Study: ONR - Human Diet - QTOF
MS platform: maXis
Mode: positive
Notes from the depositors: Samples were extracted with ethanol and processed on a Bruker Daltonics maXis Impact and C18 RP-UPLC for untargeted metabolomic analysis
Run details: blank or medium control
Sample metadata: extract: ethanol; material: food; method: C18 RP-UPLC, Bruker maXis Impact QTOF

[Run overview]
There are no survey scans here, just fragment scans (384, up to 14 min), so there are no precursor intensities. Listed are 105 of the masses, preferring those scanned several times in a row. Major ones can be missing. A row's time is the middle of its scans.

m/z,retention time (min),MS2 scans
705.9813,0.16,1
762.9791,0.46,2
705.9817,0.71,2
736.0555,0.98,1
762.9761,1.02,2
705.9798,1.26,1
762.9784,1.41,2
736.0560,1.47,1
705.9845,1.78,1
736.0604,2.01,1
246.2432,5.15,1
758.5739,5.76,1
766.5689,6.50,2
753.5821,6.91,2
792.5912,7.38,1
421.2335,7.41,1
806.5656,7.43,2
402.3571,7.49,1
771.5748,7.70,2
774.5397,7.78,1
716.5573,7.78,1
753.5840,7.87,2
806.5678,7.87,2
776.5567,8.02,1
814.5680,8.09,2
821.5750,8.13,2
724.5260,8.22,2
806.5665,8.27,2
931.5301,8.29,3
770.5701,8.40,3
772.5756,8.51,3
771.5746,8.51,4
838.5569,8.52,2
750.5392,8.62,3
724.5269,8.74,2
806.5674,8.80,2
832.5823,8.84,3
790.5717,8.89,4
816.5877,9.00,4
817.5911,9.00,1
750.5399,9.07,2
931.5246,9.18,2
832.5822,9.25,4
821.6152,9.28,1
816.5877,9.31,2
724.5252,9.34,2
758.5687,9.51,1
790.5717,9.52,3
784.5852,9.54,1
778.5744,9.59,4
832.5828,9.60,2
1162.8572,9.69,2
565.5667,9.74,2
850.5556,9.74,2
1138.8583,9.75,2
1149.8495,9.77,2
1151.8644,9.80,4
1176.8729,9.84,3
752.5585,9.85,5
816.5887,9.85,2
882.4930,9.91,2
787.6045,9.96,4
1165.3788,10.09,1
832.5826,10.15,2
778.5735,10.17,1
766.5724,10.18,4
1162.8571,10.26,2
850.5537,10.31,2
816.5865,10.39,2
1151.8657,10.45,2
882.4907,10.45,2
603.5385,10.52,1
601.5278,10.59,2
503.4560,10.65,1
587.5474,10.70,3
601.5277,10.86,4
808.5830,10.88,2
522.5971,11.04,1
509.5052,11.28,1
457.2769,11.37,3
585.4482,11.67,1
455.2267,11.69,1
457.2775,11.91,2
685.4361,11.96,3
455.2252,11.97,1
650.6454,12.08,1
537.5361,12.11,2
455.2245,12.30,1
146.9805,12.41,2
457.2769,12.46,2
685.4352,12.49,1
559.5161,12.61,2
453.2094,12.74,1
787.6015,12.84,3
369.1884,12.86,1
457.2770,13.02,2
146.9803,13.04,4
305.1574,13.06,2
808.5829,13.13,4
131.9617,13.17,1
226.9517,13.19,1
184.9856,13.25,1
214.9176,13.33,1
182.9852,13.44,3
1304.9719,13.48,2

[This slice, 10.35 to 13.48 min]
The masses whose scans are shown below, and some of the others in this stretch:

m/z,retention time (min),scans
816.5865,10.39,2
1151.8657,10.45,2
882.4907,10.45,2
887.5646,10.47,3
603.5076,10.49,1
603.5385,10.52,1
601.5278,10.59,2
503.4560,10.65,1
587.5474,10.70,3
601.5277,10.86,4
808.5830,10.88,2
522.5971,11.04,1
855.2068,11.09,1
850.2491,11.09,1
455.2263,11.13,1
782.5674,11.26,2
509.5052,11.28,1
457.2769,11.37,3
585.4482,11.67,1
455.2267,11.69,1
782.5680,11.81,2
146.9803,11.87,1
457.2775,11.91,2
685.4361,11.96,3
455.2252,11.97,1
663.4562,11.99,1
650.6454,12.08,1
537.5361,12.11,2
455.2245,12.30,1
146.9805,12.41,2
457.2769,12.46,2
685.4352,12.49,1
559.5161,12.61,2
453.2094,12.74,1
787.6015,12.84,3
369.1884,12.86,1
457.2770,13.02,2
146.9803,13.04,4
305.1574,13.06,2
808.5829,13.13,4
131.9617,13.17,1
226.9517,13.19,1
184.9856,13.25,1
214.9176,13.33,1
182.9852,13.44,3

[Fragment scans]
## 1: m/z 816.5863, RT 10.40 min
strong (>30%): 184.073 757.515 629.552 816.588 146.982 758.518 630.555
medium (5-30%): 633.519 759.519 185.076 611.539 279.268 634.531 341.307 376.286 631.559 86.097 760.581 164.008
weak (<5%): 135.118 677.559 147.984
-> Best ion formula, uncertain: C46H84NNaO7P+. Estimated probability 0.85.
Assigned peaks: 86.097: C5H12N+; 146.982: C2H5NaO4P+; 164.008: C2H8NNaO4P+; 279.268: C19H35O+; 376.286: C23H38NO3+; 629.552: C41H73O4+ loss of C5H11NNaO3P; 757.515: C43H75NaO7P+ loss of C3H9N; 816.588: precursor

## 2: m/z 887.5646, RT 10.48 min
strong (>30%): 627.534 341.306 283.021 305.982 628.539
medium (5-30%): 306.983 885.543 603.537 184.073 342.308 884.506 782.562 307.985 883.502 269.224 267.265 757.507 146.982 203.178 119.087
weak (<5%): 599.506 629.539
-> Best ion formula, uncertain: C47H84O13P+. Estimated probability 0.67.
Assigned peaks: 283.021: C8H12O9P+; 341.306: C21H41O3+; 603.537: C39H71O4+; 627.534: C41H71O4+

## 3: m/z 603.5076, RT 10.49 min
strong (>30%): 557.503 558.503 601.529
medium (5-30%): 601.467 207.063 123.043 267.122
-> Reads as inorganic or metal-containing ion. Estimated probability 0.65.

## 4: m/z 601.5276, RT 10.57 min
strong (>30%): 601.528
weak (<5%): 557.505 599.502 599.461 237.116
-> Reads as inorganic or metal-containing ion. Estimated probability 0.80.

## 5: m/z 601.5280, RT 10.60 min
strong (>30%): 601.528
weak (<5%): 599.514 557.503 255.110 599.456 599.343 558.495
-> Reads as inorganic or metal-containing ion. A better scan would help confirm this. Estimated probability 0.78.

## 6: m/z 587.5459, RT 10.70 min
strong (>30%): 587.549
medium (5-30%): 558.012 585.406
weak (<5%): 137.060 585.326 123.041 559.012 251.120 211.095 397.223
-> Best ion formula, uncertain: C36H72N2NaO2+. Another ion of the same compound would help confirm this.

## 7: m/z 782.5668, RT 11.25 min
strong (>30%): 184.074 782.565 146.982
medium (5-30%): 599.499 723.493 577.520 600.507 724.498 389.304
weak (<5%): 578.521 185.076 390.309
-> Tentative: PC 34:1 (C42H82NO8P, [M+Na]+).
Assigned peaks: 146.982: C2H5NaO4P+; 577.520: C37H69O4+; 599.499: C37H68NaO4+ loss of C5H14NO4P; 723.493: C39H73NaO8P+ loss of C3H9N; 782.565: precursor

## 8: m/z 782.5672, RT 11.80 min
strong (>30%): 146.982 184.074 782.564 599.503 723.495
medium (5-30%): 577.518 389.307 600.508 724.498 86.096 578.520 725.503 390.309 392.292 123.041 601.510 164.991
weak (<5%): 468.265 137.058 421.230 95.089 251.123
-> C42H82NO8P, [M+Na]+: PC 34:1 or an isomer (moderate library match).
Assigned peaks: 86.096: C5H12N+; 146.982: C2H5NaO4P+; 723.495: C39H73NaO8P+ loss of C3H9N; 782.564: precursor

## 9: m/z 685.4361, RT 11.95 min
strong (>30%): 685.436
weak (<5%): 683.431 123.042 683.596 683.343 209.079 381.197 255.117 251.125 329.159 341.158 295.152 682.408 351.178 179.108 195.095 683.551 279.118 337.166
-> The ion is C42H63NaO4P+. Another ion of the same compound would help confirm this.

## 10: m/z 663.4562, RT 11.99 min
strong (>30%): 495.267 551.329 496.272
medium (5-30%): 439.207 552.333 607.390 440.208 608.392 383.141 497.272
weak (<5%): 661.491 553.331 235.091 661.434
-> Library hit: Tris(2,4-di-tert-butylphenyl)phosphate; C42H63O4P; [M+H]+; c1(C(C)(C)C)ccc(OP(=O)(Oc2ccc(C(C)(C)C)cc2C(C)(C)C)Oc2ccc(C(C)(C)C)cc2C(C)(C)C)c(C(C)(C)C)c1.
Assigned peaks: 383.141: C22H24O4P+; 495.267: C30H40O4P+ loss of C12H24; 551.329: C34H48O4P+ loss of C8H16; 607.390: C38H56O4P+ loss of C4H8

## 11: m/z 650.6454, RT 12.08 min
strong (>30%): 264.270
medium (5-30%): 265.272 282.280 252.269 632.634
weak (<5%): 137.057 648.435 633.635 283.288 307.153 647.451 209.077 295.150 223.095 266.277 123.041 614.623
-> Cer 18:1;O2/24:0, C42H83NO3, [M+H]+; ceramide by its class-specific fragments.
Assigned peaks: 252.269: C17H34N+; 264.270: C18H34N+; 282.280: C18H36NO+; 632.634: C42H82NO2+ loss of H2O

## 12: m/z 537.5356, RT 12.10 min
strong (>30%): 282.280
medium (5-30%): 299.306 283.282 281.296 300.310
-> [M+H]+ of C34H68N2O2; a weak lead is N-[2-(hexadecanoylamino)ethyl]hexadecanamide, CCCCCCCCCCCCCCCC(=O)NCCNC(=O)CCCCCCCCCCCCCCC or something close to it. Estimated probability 0.68.
Assigned peaks: 281.296: C18H37N2+; 282.280: C18H36NO+; 299.306: C18H39N2O+

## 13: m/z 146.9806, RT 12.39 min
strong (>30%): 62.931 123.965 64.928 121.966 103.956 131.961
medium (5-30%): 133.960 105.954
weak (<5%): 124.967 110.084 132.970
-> Reads as inorganic or metal-containing ion. Estimated probability 0.80.

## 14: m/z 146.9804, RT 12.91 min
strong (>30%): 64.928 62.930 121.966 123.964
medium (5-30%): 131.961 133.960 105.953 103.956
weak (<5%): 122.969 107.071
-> Reads as inorganic or metal-containing ion. Estimated probability 0.80.

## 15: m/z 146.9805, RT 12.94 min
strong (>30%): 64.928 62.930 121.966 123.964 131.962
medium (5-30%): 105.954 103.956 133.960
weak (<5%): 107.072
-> Reads as inorganic or metal-containing ion. Estimated probability 0.80.

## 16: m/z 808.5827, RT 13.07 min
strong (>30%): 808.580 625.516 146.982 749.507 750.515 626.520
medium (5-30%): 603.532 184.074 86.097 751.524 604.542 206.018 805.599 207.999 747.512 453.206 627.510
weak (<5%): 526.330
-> The ion is C44H84NNaO8P+. Estimated probability 0.95. Likely class: Glycerophospholipids.
Assigned peaks: 86.097: C5H12N+; 146.982: C2H5NaO4P+; 207.999: C3H8NNaO6P+; 526.330: C28H49NO6P+; 603.532: C37H72NaO4+; 749.507: C41H75NaO8P+ loss of C3H9N; 750.515: C41H76NaO8P+•; 751.524: C41H77NaO8P+ loss of C3H7N; 808.580: precursor

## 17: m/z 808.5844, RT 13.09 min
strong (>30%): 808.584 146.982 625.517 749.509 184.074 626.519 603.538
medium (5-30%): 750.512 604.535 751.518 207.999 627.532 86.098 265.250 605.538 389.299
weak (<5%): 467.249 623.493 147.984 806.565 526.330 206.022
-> Ion C44H84NNaO8P+, likely [M+Na]+ of C44H84NO8P; structure open. Estimated probability 0.70.
Assigned peaks: 146.982: C2H5NaO4P+; 207.999: C3H8NNaO6P+; 265.250: C16H34NaO+; 603.538: C42H69NO+•; 627.532: C39H72NaO4+ loss of C5H12NO4P; 749.509: C41H75NaO8P+ loss of C3H9N; 808.584: precursor

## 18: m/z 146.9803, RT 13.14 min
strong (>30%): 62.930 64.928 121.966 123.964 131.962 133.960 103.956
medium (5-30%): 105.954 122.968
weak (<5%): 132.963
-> Reads as inorganic or metal-containing ion. Estimated probability 0.80.

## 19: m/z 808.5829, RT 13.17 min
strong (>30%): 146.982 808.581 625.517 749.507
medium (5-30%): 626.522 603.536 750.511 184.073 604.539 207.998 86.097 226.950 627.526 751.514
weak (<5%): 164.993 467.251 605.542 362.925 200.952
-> The ion is C44H84NNaO8P+. Estimated probability 0.95. Likely class: Glycerophospholipids.
Assigned peaks: 86.097: C5H12N+; 146.982: C2H5NaO4P+; 164.993: C2H7NaO5P+; 207.998: C3H8NNaO6P+; 603.536: C39H71O4+; 749.507: C41H75NaO8P+ loss of C3H9N; 808.581: precursor

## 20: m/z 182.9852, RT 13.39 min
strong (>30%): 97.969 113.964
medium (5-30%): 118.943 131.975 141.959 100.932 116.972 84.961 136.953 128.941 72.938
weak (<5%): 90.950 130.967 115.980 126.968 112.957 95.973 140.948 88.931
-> Reads as inorganic or metal-containing ion. Estimated probability 0.80.

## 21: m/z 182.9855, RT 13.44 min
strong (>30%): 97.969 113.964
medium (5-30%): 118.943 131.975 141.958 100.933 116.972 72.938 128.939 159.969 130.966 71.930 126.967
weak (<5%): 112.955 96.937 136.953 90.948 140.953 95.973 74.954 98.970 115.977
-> Reads as inorganic or metal-containing ion. Estimated probability 0.80.

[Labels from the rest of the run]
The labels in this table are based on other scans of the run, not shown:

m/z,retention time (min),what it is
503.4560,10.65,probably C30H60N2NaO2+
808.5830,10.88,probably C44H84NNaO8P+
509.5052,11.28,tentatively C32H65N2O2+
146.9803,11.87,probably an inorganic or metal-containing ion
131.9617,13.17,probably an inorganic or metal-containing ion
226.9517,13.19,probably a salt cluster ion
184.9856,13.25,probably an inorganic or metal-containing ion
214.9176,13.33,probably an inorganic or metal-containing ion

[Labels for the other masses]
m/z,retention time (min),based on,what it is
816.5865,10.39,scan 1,tentatively C46H84NNaO7P+
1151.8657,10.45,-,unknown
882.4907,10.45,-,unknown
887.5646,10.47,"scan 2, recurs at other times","tentatively C47H84O13P+ (perhaps background, or a peak's tail)"
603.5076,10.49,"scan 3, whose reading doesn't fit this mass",unknown
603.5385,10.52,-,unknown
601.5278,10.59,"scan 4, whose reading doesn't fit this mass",unknown
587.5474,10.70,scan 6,tentatively C36H72N2NaO2+
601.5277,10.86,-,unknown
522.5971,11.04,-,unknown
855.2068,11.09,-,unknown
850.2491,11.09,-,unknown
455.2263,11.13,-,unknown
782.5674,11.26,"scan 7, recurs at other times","tentatively PC 34:1 or an isomer, C42H82NO8P [M+Na]+ (perhaps background, or a peak's tail)"
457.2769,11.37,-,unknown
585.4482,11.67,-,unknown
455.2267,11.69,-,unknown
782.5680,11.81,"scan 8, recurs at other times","tentatively PC 34:1 or an isomer, C42H82NO8P [M+Na]+ (perhaps background, or a peak's tail)"
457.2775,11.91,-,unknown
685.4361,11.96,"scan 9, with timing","probably [M+Na]+ of the molecule that gives 663.4562 (putatively Tris(2,4-di-tert-butylphenyl)phosphate), usually a lab contaminant"
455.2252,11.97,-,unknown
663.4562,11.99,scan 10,"putatively Tris(2,4-di-tert-butylphenyl)phosphate, C42H63O4P [M+H]+, usually a lab contaminant"
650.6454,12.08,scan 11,"Cer 18:1;O2/24:0, C42H83NO3 [M+H]+"
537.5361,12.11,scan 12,"tentatively N-[2-(hexadecanoylamino)ethyl]hexadecanamide or an isomer, C34H68N2O2 [M+H]+, usually a lab contaminant"
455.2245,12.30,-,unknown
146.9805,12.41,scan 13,probably an inorganic or metal-containing ion
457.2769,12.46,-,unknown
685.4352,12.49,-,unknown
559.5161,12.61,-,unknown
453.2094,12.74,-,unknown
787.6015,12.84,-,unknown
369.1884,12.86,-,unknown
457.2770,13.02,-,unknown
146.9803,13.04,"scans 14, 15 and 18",probably an inorganic or metal-containing ion
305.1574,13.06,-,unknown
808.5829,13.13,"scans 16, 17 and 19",probably C44H84NO8P [M+Na]+
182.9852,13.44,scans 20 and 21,probably an inorganic or metal-containing ion

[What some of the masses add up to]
- At 11.99 min, 2 masses probably come from one molecule, putatively Tris(2,4-di-tert-butylphenyl)phosphate (C42H63O4P), usually a lab contaminant: 663.4562 [M+H]+ and 685.4361 [M+Na]+.